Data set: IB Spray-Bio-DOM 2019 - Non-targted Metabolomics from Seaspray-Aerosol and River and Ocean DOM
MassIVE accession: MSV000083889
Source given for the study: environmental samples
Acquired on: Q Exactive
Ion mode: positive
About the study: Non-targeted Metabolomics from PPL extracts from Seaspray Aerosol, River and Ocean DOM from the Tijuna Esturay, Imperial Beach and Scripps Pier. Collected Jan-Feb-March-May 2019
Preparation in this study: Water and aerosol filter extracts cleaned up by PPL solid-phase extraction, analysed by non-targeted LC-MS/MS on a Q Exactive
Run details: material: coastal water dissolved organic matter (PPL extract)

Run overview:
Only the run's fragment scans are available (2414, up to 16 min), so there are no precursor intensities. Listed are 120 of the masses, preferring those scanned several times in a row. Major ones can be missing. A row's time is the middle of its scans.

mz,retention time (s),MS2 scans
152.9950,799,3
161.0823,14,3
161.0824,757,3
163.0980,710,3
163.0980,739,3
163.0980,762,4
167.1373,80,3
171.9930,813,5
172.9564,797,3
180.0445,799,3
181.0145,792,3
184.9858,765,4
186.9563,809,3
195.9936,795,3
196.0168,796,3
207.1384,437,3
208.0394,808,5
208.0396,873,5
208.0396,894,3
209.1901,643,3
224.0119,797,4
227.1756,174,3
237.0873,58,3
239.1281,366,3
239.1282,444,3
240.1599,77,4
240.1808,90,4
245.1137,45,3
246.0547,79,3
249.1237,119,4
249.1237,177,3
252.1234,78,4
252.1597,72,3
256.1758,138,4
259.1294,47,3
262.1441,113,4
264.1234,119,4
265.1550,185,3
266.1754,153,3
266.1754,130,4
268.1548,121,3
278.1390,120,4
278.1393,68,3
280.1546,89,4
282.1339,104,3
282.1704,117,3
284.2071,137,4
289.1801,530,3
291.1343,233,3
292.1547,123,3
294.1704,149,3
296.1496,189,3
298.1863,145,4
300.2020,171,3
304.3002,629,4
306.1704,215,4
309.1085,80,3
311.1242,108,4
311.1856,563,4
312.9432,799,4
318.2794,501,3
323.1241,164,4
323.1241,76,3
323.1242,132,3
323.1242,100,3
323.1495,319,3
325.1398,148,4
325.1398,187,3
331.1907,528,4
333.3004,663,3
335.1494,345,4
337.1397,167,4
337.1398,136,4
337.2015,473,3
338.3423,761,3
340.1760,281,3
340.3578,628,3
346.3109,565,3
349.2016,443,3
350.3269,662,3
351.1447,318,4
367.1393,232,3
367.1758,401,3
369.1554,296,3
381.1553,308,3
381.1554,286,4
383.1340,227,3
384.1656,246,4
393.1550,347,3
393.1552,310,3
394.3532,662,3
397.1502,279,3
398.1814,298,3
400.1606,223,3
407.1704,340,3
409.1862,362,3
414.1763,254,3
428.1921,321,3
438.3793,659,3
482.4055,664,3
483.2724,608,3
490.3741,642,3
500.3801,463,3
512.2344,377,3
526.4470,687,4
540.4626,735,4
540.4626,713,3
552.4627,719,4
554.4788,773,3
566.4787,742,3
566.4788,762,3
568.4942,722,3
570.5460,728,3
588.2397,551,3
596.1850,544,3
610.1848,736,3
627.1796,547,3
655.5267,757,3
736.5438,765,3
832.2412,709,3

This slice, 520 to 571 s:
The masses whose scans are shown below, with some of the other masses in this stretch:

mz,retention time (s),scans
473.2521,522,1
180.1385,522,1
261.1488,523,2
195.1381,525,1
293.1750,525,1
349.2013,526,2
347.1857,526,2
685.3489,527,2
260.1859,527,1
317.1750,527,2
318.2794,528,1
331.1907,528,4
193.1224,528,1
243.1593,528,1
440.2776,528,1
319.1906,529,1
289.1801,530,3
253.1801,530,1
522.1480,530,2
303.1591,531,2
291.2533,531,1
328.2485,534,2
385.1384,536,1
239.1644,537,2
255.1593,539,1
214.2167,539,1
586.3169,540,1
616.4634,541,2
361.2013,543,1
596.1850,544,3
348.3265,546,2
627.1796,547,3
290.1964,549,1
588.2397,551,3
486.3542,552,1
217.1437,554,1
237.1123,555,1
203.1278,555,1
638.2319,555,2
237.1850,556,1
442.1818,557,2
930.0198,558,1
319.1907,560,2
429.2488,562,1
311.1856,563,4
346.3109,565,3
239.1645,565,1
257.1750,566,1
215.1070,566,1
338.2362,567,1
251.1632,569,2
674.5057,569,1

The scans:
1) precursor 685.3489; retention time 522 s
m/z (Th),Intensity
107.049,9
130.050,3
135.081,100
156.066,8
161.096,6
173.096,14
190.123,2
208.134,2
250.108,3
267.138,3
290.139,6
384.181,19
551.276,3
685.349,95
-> Ion C40H49N2O8+, likely [M+H]+ of C40H48N2O8; structure open. (p = 0.89). Class: Benzene and substituted derivatives.
Chance of each structure for C40H48N2O8 [M+H]+:
  CC(C)(c1ccc(O)cc1)c1ccc(OCC(O)CNC(=O)CCC(=O)NCC(O)COc2ccc(C(C)(C)c3ccc(O)cc3)cc2)cc1 (in silico) (22%)
  not listed (78%)
Peak assignments:
  107.049 C7H7O+
  135.081 C9H11O+
  156.066 C7H10NO3+
  161.096 C11H13O+
  173.096 C12H13O+
  290.139 C16H20NO4+
  384.181 C22H26NO5+
  685.349 precursor

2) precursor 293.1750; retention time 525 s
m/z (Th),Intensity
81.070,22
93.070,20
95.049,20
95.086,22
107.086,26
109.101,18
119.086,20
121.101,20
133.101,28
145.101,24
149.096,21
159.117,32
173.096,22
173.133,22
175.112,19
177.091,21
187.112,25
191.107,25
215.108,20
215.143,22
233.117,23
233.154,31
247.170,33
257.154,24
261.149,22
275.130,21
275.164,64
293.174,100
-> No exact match. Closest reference: parthenolide, C=C1C(=O)OC2C1CCC(C)=CCCC1(C)OC21 ([M+H]+ 249.1485), shifted by +44.0262 (+C2H4O). Ion C17H25O4+, neutral C17H24O4. Treat the relationship as a lead only.
Peak assignments:
  81.070 C6H9+
  93.070 C7H9+
  95.086 C7H11+ (C10H14O4 lost)
  107.086 C8H11+ (C9H14O4 lost)
  109.101 C8H13+ (C9H12O4 lost)
  119.086 C9H11+ (C8H14O4 lost)
  121.101 C9H13+ (C8H12O4 lost)
  133.101 C10H13+ (C7H12O4 lost)
  145.101 C11H13+ (C6H12O4 lost)
  149.096 C10H13O+ (C7H12O3 lost)
  159.117 C12H15+ (C5H10O4 lost)
  173.096 C12H13O+ (C5H12O3 lost)
  175.112 C12H15O+ (C5H10O3 lost)
  177.091 C11H13O2+ (C6H12O2 lost)
  187.112 C13H15O+ (C4H10O3 lost)
  191.107 C12H15O2+ (C5H10O2 lost)
  215.108 C14H15O2+
  215.143 C15H19O+ (C2H6O3 lost)
  233.117 C14H17O3+ (C3H8O lost)
  233.154 C15H21O2+ (C2H4O2 lost)
  247.170 C16H23O2+ (CH2O2 lost)
  257.154 C17H21O2+ (2 H2O lost)
  275.164 C17H23O3+ (H2O lost)
  293.174 precursor

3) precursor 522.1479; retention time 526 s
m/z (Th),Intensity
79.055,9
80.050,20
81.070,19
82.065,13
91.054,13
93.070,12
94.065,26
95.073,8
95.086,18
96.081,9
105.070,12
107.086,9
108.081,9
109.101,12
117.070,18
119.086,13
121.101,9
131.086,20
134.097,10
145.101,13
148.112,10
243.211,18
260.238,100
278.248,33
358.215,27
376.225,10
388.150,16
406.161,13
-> By mass alone: 148.112 C10H14N+, 145.101 C11H13+, 134.097 C9H12N+, 131.086 C10H11+, 121.101 C9H13+, 119.086 C9H11+, 117.070 C9H9+, 109.101 C8H13+, 108.081 C7H10N+, 107.086 C8H11+, 105.070 C8H9+, 96.081 C6H10N+, 95.086 C7H11+, 94.065 C6H8N+, 93.070 C7H9+, 91.054 C7H7+, 82.065 C5H8N+, 81.070 C6H9+, 80.050 C5H6N+, 79.055 C6H7+. Formula: undetermined. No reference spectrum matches.

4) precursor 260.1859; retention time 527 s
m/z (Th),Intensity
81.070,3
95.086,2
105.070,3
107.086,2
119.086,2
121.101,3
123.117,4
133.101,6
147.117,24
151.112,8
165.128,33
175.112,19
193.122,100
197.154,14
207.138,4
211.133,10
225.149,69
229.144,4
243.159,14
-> The ion is C13H26NO4+. (p = 1.00).
Peak assignments:
  123.117 C9H15+ (C4H11NO4 lost)
  133.101 C10H13+
  147.117 C11H15+
  151.112 C10H15O+
  165.128 C11H17O+
  175.112 C12H15O+
  193.122 C12H17O2+
  197.154 C12H21O2+ (CH5NO2 lost)
  207.138 C13H19O2+ (2 H2O + NH3 lost)
  211.133 C12H19O3+
  225.149 C13H21O3+ (H2O + NH3 lost)
  243.159 C13H23O4+ (NH3 lost)

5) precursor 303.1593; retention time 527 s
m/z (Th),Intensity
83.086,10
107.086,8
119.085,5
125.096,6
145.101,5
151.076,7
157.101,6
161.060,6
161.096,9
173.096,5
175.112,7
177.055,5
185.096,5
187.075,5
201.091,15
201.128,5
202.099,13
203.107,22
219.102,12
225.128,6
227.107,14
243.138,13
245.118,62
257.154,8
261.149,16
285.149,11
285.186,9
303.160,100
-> The ion is C18H23O4+. (p = 1.00).
Peak assignments:
  83.086 C6H11+
  107.086 C8H11+ (C10H12O4 lost)
  119.085 C9H11+ (C9H12O4 lost)
  125.096 C8H13O+ (C10H10O3 lost)
  145.101 C11H13+ (C7H10O4 lost)
  151.076 C9H11O2+ (C9H12O2 lost)
  157.101 C12H13+ (C6H10O4 lost)
  161.060 C10H9O2+ (C8H14O2 lost)
  161.096 C11H13O+ (C7H10O3 lost)
  173.096 C12H13O+ (C6H10O3 lost)
  175.112 C12H15O+ (C6H8O3 lost)
  177.055 C10H9O3+ (C8H14O lost)
  185.096 C13H13O+ (C5H10O3 lost)
  187.075 C12H11O2+ (C6H12O2 lost)
  201.091 C13H13O2+ (C5H10O2 lost)
  201.128 C14H17O+ (C4H6O3 lost)
  202.099 C13H14O2+•
  203.107 C13H15O2+ (C5H8O2 lost)
  219.102 C13H15O3+ (C5H8O lost)
  225.128 C16H17O+ (C2H6O3 lost)
  227.107 C15H15O2+ (C3H8O2 lost)
  243.138 C16H19O2+ (C2H4O2 lost)
  245.118 C15H17O3+ (C3H6O lost)
  257.154 C17H21O2+ (CH2O2 lost)
  261.149 C16H21O3+ (C2H2O lost)
  285.149 C18H21O3+ (H2O lost)
  303.160 precursor

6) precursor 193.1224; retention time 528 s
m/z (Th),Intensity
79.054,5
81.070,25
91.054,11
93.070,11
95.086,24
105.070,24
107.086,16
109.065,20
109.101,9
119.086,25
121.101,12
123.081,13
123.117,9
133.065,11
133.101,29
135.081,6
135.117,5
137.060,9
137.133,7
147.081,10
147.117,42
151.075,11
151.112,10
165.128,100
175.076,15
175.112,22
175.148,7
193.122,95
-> The ion is C12H17O2+. (p = 1.00).
Peak assignments:
  79.054 C6H7+ (C6H10O2 lost)
  81.070 C6H9+ (C6H8O2 lost)
  91.054 C7H7+ (C5H10O2 lost)
  93.070 C7H9+ (C5H8O2 lost)
  95.086 C7H11+ (C5H6O2 lost)
  105.070 C8H9+ (C4H8O2 lost)
  107.086 C8H11+ (C4H6O2 lost)
  109.065 C7H9O+ (C5H8O lost)
  109.101 C8H13+ (C4H4O2 lost)
  119.086 C9H11+ (C3H6O2 lost)
  121.101 C9H13+ (C3H4O2 lost)
  123.081 C8H11O+ (C4H6O lost)
  123.117 C9H15+ (C3H2O2 lost)
  133.065 C9H9O+ (C3H8O lost)
  133.101 C10H13+ (C2H4O2 lost)
  135.081 C9H11O+ (C3H6O lost)
  135.117 C10H15+ (C2H2O2 lost)
  137.060 C8H9O2+ (C4H8 lost)
  137.133 C10H17+ (C2O2 lost)
  147.081 C10H11O+ (C2H6O lost)
  147.117 C11H15+ (CH2O2 lost)
  151.075 C9H11O2+ (C3H6 lost)
  151.112 C10H15O+ (C2H2O lost)
  165.128 C11H17O+ (CO lost)
  175.112 C12H15O+ (H2O lost)
  193.122 precursor

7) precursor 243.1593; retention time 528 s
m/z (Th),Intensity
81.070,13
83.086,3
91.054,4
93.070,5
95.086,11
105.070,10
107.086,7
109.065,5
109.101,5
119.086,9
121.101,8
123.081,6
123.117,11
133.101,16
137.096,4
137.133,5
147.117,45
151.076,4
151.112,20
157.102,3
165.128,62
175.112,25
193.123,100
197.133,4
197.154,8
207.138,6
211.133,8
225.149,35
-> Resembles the [M+H]+ spectrum of Methyl jasmonate (CCC=CCC1C(=O)CCC1CC(=O)OC, m/z 225.1485); the precursor differs by +H2O. That gives C13H23O4+. The link is tentative.
Peak assignments:
  81.070 C6H9+ (C7H14O4 lost)
  83.086 C6H11+ (C7H12O4 lost)
  91.054 C7H7+
  93.070 C7H9+ (C6H14O4 lost)
  95.086 C7H11+ (C6H12O4 lost)
  105.070 C8H9+
  107.086 C8H11+ (C5H12O4 lost)
  109.065 C7H9O+ (C6H14O3 lost)
  109.101 C8H13+ (C5H10O4 lost)
  119.086 C9H11+
  121.101 C9H13+ (C4H10O4 lost)
  123.081 C8H11O+ (C5H12O3 lost)
  123.117 C9H15+ (C4H8O4 lost)
  133.101 C10H13+
  137.096 C9H13O+ (C4H10O3 lost)
  147.117 C11H15+
  151.112 C10H15O+ (C3H8O3 lost)
  165.128 C11H17O+ (C2H6O3 lost)
  175.112 C12H15O+
  193.123 C12H17O2+
  207.138 C13H19O2+ (2 H2O lost)
  211.133 C12H19O3+ (CH4O lost)
  225.149 C13H21O3+ (H2O lost)

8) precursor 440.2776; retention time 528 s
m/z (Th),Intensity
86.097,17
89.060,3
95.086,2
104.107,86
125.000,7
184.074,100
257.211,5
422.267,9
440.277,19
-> Level 3: LPC 12:0 | C20H42NO7P | [M+H]+. Branching and the place of the chain on the backbone are not determined.
Peak assignments:
  86.097 C5H12N+
  104.107 C5H14NO+
  125.000 C2H6O4P+
  184.074 C5H15NO4P+
  257.211 C15H29O3+ (C5H14NO4P lost)
  422.267 C20H41NO6P+ (H2O lost)
  440.277 precursor

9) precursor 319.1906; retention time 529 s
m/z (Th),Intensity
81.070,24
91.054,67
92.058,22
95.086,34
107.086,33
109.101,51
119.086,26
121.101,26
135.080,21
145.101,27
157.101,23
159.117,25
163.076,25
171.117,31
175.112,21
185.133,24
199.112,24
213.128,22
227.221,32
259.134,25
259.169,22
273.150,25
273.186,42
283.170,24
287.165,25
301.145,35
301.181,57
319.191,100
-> The ion is C19H27O4+. (p = 1.00).
Peak assignments:
  81.070 C6H9+
  91.054 C7H7+
  95.086 C7H11+
  107.086 C8H11+
  109.101 C8H13+
  119.086 C9H11+
  121.101 C9H13+ (C10H14O4 lost)
  135.080 C9H11O+ (C10H16O3 lost)
  145.101 C11H13+ (C8H14O4 lost)
  157.101 C12H13+ (C7H14O4 lost)
  159.117 C12H15+ (C7H12O4 lost)
  163.076 C10H11O2+ (C9H16O2 lost)
  171.117 C13H15+ (C6H12O4 lost)
  175.112 C12H15O+ (C7H12O3 lost)
  185.133 C14H17+ (C5H10O4 lost)
  199.112 C14H15O+ (C5H12O3 lost)
  213.128 C15H17O+ (C4H10O3 lost)
  259.134 C16H19O3+ (C3H8O lost)
  259.169 C17H23O2+ (C2H4O2 lost)
  273.150 C17H21O3+ (C2H6O lost)
  273.186 C18H25O2+ (CH2O2 lost)
  283.170 C19H23O2+ (2 H2O lost)
  287.165 C18H23O3+ (CH4O lost)
  301.181 C19H25O3+ (H2O lost)
  319.191 precursor

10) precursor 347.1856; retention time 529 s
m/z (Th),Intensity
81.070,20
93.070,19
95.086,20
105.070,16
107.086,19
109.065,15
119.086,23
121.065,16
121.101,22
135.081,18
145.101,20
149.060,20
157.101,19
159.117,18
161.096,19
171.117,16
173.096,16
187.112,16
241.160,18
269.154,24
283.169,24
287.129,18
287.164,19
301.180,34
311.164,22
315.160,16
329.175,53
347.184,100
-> The ion is C20H27O5+. (p = 0.99).
Peak assignments:
  81.070 C6H9+
  93.070 C7H9+
  95.086 C7H11+
  105.070 C8H9+
  107.086 C8H11+
  109.065 C7H9O+
  119.086 C9H11+
  121.065 C8H9O+
  121.101 C9H13+
  135.081 C9H11O+
  145.101 C11H13+
  149.060 C9H9O2+ (C11H18O3 lost)
  157.101 C12H13+ (C8H14O5 lost)
  159.117 C12H15+ (C8H12O5 lost)
  161.096 C11H13O+ (C9H14O4 lost)
  171.117 C13H15+ (C7H12O5 lost)
  173.096 C12H13O+ (C8H14O4 lost)
  187.112 C13H15O+ (C7H12O4 lost)
  241.160 C17H21O+ (C3H6O4 lost)
  269.154 C18H21O2+ (C2H6O3 lost)
  283.169 C19H23O2+ (CH2O2 + H2O lost)
  287.129 C17H19O4+ (C3H8O lost)
  287.164 C18H23O3+ (C2H4O2 lost)
  301.180 C19H25O3+ (CH2O2 lost)
  311.164 C20H23O3+ (2 H2O lost)
  315.160 C19H23O4+ (CH4O lost)
  329.175 C20H25O4+ (H2O lost)
  347.184 precursor

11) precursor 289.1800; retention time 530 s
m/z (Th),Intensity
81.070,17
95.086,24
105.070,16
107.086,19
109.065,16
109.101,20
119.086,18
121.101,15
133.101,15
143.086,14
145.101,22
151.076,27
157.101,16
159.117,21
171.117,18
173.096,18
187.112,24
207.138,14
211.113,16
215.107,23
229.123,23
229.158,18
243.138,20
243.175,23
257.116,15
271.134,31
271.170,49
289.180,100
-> The ion is C18H25O3+. (p = 1.00).
Peak assignments:
  81.070 C6H9+
  95.086 C7H11+ (C11H14O3 lost)
  105.070 C8H9+ (C10H16O3 lost)
  107.086 C8H11+ (C10H14O3 lost)
  109.065 C7H9O+ (C11H16O2 lost)
  109.101 C8H13+ (C10H12O3 lost)
  119.086 C9H11+ (C9H14O3 lost)
  121.101 C9H13+ (C9H12O3 lost)
  133.101 C10H13+ (C8H12O3 lost)
  143.086 C11H11+ (C7H14O3 lost)
  145.101 C11H13+ (C7H12O3 lost)
  151.076 C9H11O2+ (C9H14O lost)
  157.101 C12H13+ (C6H12O3 lost)
  159.117 C12H15+ (C6H10O3 lost)
  171.117 C13H15+ (C5H10O3 lost)
  173.096 C12H13O+ (C6H12O2 lost)
  187.112 C13H15O+ (C5H10O2 lost)
  207.138 C13H19O2+ (C5H6O lost)
  211.113 C15H15O+
  215.107 C14H15O2+ (C4H10O lost)
  229.123 C15H17O2+ (C3H8O lost)
  229.158 C16H21O+ (C2H4O2 lost)
  243.138 C16H19O2+ (C2H6O lost)
  243.175 C17H23O+ (CH2O2 lost)
  271.170 C18H23O2+ (H2O lost)
  289.180 precursor

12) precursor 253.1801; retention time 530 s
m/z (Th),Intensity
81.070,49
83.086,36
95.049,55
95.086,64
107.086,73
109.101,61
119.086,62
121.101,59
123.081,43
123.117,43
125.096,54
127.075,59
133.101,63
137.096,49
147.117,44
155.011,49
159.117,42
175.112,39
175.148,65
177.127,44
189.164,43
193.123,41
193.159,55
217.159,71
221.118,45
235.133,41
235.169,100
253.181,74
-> Ion C15H25O3+, likely [M+H]+ of C15H24O3; structure open. (p = 0.92).
Peak assignments:
  81.070 C6H9+ (C9H16O3 lost)
  83.086 C6H11+ (C9H14O3 lost)
  95.049 C6H7O+ (C9H18O2 lost)
  95.086 C7H11+ (C8H14O3 lost)
  107.086 C8H11+ (C7H14O3 lost)
  109.101 C8H13+ (C7H12O3 lost)
  119.086 C9H11+ (C6H14O3 lost)
  121.101 C9H13+ (C6H12O3 lost)
  123.081 C8H11O+ (C7H14O2 lost)
  123.117 C9H15+ (C6H10O3 lost)
  125.096 C8H13O+ (C7H12O2 lost)
  127.075 C7H11O2+ (C8H14O lost)
  133.101 C10H13+ (C5H12O3 lost)
  137.096 C9H13O+ (C6H12O2 lost)
  147.117 C11H15+ (C4H10O3 lost)
  159.117 C12H15+
  175.112 C12H15O+
  175.148 C13H19+ (C2H6O3 lost)
  177.127 C12H17O+ (C3H8O2 lost)
  189.164 C14H21+ (CH2O2 + H2O lost)
  193.123 C12H17O2+ (C3H8O lost)
  193.159 C13H21O+ (C2H4O2 lost)
  217.159 C15H21O+ (2 H2O lost)
  235.169 C15H23O2+ (H2O lost)
  253.181 precursor

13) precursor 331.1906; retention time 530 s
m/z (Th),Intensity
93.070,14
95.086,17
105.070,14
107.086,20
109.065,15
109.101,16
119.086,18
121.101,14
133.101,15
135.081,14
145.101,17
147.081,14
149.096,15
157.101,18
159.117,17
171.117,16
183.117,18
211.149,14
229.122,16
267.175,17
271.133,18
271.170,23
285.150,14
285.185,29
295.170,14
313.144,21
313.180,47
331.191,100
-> The ion is C20H27O4+. (p = 1.00).
Peak assignments:
  93.070 C7H9+
  95.086 C7H11+
  105.070 C8H9+
  107.086 C8H11+
  109.065 C7H9O+
  109.101 C8H13+
  119.086 C9H11+
  121.101 C9H13+
  133.101 C10H13+ (C10H14O4 lost)
  135.081 C9H11O+ (C11H16O3 lost)
  145.101 C11H13+ (C9H14O4 lost)
  147.081 C10H11O+ (C10H16O3 lost)
  149.096 C10H13O+ (C10H14O3 lost)
  157.101 C12H13+ (C8H14O4 lost)
  159.117 C12H15+ (C8H12O4 lost)
  171.117 C13H15+ (C7H12O4 lost)
  183.117 C14H15+ (C6H12O4 lost)
  211.149 C16H19+ (C4H8O4 lost)
  229.122 C15H17O2+ (C5H10O2 lost)
  267.175 C19H23O+ (CH2O2 + H2O lost)
  271.133 C17H19O3+ (C3H8O lost)
  271.170 C18H23O2+ (C2H4O2 lost)
  285.150 C18H21O3+ (C2H6O lost)
  285.185 C19H25O2+ (CH2O2 lost)
  295.170 C20H23O2+ (2 H2O lost)
  313.180 C20H25O3+ (H2O lost)
  331.191 precursor

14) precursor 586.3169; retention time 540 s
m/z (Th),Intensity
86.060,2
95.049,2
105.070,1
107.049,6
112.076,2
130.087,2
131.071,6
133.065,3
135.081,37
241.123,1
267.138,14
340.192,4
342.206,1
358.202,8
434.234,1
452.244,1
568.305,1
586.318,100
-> Ion C36H44NO6+, likely [M+H]+ of C36H43NO6; structure open. (p = 0.94). Class: Benzene and substituted derivatives.
Chance of each structure for C36H43NO6 [M+H]+:
  CC(C)(c1ccc(O)cc1)c1ccc(OCC(O)CNCC(O)COc2ccc(C(C)(C)c3ccc(O)cc3)cc2)cc1 (in silico) (18%)
  not listed (82%)
Peak assignments:
  86.060 C4H8NO+
  95.049 C6H7O+
  107.049 C7H7O+
  112.076 C6H10NO+
  130.087 C6H12NO2+
  131.071 C6H11O3+
  133.065 C9H9O+
  135.081 C9H11O+
  267.138 C18H19O2+
  340.192 C21H26NO3+
  358.202 C21H28NO4+
  586.318 precursor

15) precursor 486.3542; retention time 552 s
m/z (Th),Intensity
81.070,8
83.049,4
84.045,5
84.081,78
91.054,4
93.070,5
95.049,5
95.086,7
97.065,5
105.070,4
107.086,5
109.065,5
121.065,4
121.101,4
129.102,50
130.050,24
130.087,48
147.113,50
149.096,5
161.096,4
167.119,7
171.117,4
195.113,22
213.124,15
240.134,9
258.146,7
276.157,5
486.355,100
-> Ion C25H48N3O6+, likely [M+H]+ of C25H47N3O6; structure open. (p = 0.97). Class: Carboxylic acids and derivatives.
Chance of each structure for C25H47N3O6 [M+H]+:
  CCCCCCCCCCCCCC(=O)NC(CCC(=O)NCCCCC(N)C(=O)O)C(=O)O (16%)
  CCCCCCCCCCCCCC(=O)NC(CCC(=O)NC(CCCCN)C(=O)O)C(=O)O (in silico) (4%)
  not listed (80%)
Peak assignments:
  81.070 C6H9+
  83.049 C5H7O+
  84.045 C4H6NO+
  84.081 C5H10N+
  91.054 C7H7+
  93.070 C7H9+
  95.049 C6H7O+
  95.086 C7H11+
  97.065 C6H9O+
  105.070 C8H9+
  107.086 C8H11+
  109.065 C7H9O+
  121.065 C8H9O+
  121.101 C9H13+
  129.102 C6H13N2O+
  130.050 C5H8NO3+
  130.087 C6H12NO2+
  147.113 C6H15N2O2+
  149.096 C10H13O+
  161.096 C11H13O+
  167.119 C9H15N2O+
  171.117 C13H15+
  195.113 C10H15N2O2+
  213.124 C10H17N2O3+
  240.134 C11H18N3O3+
  258.146 C11H20N3O4+
  276.157 C11H22N3O5+
  486.355 precursor

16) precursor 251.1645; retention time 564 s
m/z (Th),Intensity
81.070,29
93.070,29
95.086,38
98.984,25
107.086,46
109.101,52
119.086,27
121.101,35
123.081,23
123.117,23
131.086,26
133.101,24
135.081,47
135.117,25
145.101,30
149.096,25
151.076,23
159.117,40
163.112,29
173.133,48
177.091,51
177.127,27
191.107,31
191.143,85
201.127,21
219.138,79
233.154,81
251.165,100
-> Level 3: related to the [M+H]+ ion of a known compound, CC(C(=O)O)=C1CCC2(C)CCC(=O)C(C)C2C1=O, with +H2 -O (-13.9793 Da). Formula C15H22O3, [M+H]+. Likely change: a carbonyl reduced to CH2. The scaffold is a hypothesis.
Peak assignments:
  81.070 C6H9+ (C9H14O3 lost)
  93.070 C7H9+ (C8H14O3 lost)
  95.086 C7H11+ (C8H12O3 lost)
  107.086 C8H11+ (C7H12O3 lost)
  109.101 C8H13+ (C7H10O3 lost)
  119.086 C9H11+ (C6H12O3 lost)
  121.101 C9H13+ (C6H10O3 lost)
  123.081 C8H11O+ (C7H12O2 lost)
  123.117 C9H15+ (C6H8O3 lost)
  131.086 C10H11+ (C5H12O3 lost)
  133.101 C10H13+ (C5H10O3 lost)
  135.081 C9H11O+ (C6H12O2 lost)
  135.117 C10H15+ (C5H8O3 lost)
  145.101 C11H13+ (C4H10O3 lost)
  149.096 C10H13O+ (C5H10O2 lost)
  151.076 C9H11O2+ (C6H12O lost)
  159.117 C12H15+ (C3H8O3 lost)
  163.112 C11H15O+ (C4H8O2 lost)
  173.133 C13H17+ (C2H6O3 lost)
  177.091 C11H13O2+ (C4H10O lost)
  177.127 C12H17O+ (C3H6O2 lost)
  191.107 C12H15O2+ (C3H8O lost)
  191.143 C13H19O+ (C2H4O2 lost)
  201.127 C14H17O+
  219.138 C14H19O2+ (CH4O lost)
  233.154 C15H21O2+ (H2O lost)
  251.165 precursor

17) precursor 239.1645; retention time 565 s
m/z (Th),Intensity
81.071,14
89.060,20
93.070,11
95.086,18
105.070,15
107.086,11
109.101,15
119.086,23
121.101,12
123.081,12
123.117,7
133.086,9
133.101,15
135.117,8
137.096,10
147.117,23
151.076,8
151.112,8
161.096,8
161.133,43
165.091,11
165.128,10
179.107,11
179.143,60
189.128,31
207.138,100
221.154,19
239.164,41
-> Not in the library, but it fragments like Methyl jasmonate (CCC=CCC1C(=O)CCC1CC(=O)OC) offset by +14.0157 = +CH2. That gives C14H22O3 ([M+H]+). Reads as one more CH2 (methylated form or homolog). Treat the relationship as a lead only.
Peak assignments:
  81.071 C6H9+ (C8H14O3 lost)
  93.070 C7H9+ (C7H14O3 lost)
  95.086 C7H11+ (C7H12O3 lost)
  105.070 C8H9+ (C6H14O3 lost)
  107.086 C8H11+ (C6H12O3 lost)
  109.101 C8H13+ (C6H10O3 lost)
  119.086 C9H11+ (C5H12O3 lost)
  121.101 C9H13+ (C5H10O3 lost)
  123.081 C8H11O+ (C6H12O2 lost)
  123.117 C9H15+ (C5H8O3 lost)
  133.101 C10H13+ (C4H10O3 lost)
  135.117 C10H15+ (C4H8O3 lost)
  137.096 C9H13O+ (C5H10O2 lost)
  147.117 C11H15+ (C3H8O3 lost)
  151.076 C9H11O2+ (C5H12O lost)
  151.112 C10H15O+ (C4H8O2 lost)
  161.133 C12H17+ (C2H6O3 lost)
  165.091 C10H13O2+ (C4H10O lost)
  165.128 C11H17O+ (C3H6O2 lost)
  179.107 C11H15O2+ (C3H8O lost)
  179.143 C12H19O+ (C2H4O2 lost)
  189.128 C13H17O+
  207.138 C13H19O2+ (CH4O lost)
  221.154 C14H21O2+ (H2O lost)
  239.164 precursor

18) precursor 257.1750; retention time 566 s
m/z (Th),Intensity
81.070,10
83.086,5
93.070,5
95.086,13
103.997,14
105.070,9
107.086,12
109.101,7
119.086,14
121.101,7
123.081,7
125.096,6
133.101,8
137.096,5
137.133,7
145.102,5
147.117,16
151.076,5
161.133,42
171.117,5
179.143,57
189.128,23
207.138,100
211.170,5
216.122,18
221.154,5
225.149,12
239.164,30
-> The ion is C14H25O4+. (p = 1.00).
Peak assignments:
  81.070 C6H9+ (C8H16O4 lost)
  83.086 C6H11+ (C8H14O4 lost)
  93.070 C7H9+ (C7H16O4 lost)
  95.086 C7H11+ (C7H14O4 lost)
  105.070 C8H9+
  107.086 C8H11+ (C6H14O4 lost)
  109.101 C8H13+ (C6H12O4 lost)
  119.086 C9H11+
  121.101 C9H13+ (C5H12O4 lost)
  123.081 C8H11O+ (C6H14O3 lost)
  125.096 C8H13O+ (C6H12O3 lost)
  133.101 C10H13+
  137.096 C9H13O+ (C5H12O3 lost)
  137.133 C10H17+ (C4H8O4 lost)
  145.102 C11H13+
  147.117 C11H15+
  161.133 C12H17+
  171.117 C13H15+
  179.143 C12H19O+ (C2H6O3 lost)
  189.128 C13H17O+
  207.138 C13H19O2+
  211.170 C13H23O2+ (CH2O2 lost)
  221.154 C14H21O2+ (2 H2O lost)
  225.149 C13H21O3+ (CH4O lost)
  239.164 C14H23O3+ (H2O lost)

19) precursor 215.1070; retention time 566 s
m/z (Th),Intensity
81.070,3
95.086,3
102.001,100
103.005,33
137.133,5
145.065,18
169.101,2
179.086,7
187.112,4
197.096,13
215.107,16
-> Tentative composition C14H15O2+. Much of the strong signal is not assigned to this ion.

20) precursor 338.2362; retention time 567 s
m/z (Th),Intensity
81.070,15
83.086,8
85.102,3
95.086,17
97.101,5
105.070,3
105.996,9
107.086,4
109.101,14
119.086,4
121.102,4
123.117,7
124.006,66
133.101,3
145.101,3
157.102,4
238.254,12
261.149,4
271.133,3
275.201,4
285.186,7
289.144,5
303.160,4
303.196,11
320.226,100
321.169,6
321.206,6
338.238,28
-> Ion C16H36NO4S+, likely [M+H]+ of C16H35NO4S; structure open. (p = 0.95). Class: Organic sulfonic acids and derivatives.
Chance of each structure for C16H35NO4S [M+H]+:
  CCCCCCCCCCCCCC(O)C(N)CS(=O)(=O)O (in silico) (14%)
  CCCCCCCCCCCCC(O)CC(N)CS(=O)(=O)O (in silico) (4%)
  not listed (82%)
Peak assignments:
  81.070 C6H9+
  83.086 C6H11+
  95.086 C7H11+
  97.101 C7H13+
  105.996 C2H4NO2S+
  107.086 C8H11+
  109.101 C8H13+
  123.117 C9H15+
  124.006 C2H6NO3S+
  238.254 C16H32N+
  320.226 C16H34NO3S+ (H2O lost)
  338.238 precursor

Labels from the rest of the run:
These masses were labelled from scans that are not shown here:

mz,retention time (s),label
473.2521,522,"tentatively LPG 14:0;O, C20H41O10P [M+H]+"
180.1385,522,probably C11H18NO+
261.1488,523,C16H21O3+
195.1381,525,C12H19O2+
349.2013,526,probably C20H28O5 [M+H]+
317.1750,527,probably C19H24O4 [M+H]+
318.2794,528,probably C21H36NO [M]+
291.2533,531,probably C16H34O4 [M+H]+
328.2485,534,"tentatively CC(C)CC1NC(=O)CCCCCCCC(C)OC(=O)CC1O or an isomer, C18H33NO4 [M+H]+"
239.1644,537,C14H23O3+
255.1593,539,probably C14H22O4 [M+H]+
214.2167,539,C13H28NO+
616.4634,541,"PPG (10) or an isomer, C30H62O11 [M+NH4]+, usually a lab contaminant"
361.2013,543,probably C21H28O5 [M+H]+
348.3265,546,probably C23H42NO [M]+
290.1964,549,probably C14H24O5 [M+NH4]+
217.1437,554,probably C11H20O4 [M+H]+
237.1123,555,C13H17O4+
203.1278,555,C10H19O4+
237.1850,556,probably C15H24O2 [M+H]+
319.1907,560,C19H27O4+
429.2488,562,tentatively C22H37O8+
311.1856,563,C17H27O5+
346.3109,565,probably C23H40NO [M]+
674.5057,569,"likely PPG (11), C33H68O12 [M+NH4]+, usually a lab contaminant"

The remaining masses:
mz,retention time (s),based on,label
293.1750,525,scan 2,probably C17H24O4 [M+H]+
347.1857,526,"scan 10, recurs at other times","C20H27O5+ (perhaps background, or a peak's tail)"
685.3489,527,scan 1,probably C40H48N2O8 [M+H]+
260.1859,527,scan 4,C13H26NO4+
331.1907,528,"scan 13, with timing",probably [M+H-H2O]+ of the molecule that gives 349.2013 (C20H28O5)
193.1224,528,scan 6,C12H17O2+
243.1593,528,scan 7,C13H23O4+
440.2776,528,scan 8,"LPC 12:0, C20H42NO7P [M+H]+"
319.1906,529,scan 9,C19H27O4+
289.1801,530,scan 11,C18H25O3+
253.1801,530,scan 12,probably C15H24O3 [M+H]+
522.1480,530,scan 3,unknown
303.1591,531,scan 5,C18H23O4+
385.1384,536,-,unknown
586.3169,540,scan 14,probably C36H43NO6 [M+H]+
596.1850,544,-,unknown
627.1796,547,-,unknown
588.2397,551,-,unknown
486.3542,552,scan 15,probably C25H47N3O6 [M+H]+
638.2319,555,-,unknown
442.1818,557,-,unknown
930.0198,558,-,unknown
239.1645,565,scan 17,probably C14H22O3 [M+H]+
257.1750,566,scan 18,C14H25O4+
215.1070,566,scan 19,tentatively C14H15O2+ (the spectrum may be mixed)
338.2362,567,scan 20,probably C16H35NO4S [M+H]+
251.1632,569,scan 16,probably C15H22O3 [M+H]+

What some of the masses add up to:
- At 526 s, 2 masses probably come from one molecule, C20H28O5: 349.2013 [M+H]+ and 331.1907 [M+H-H2O]+.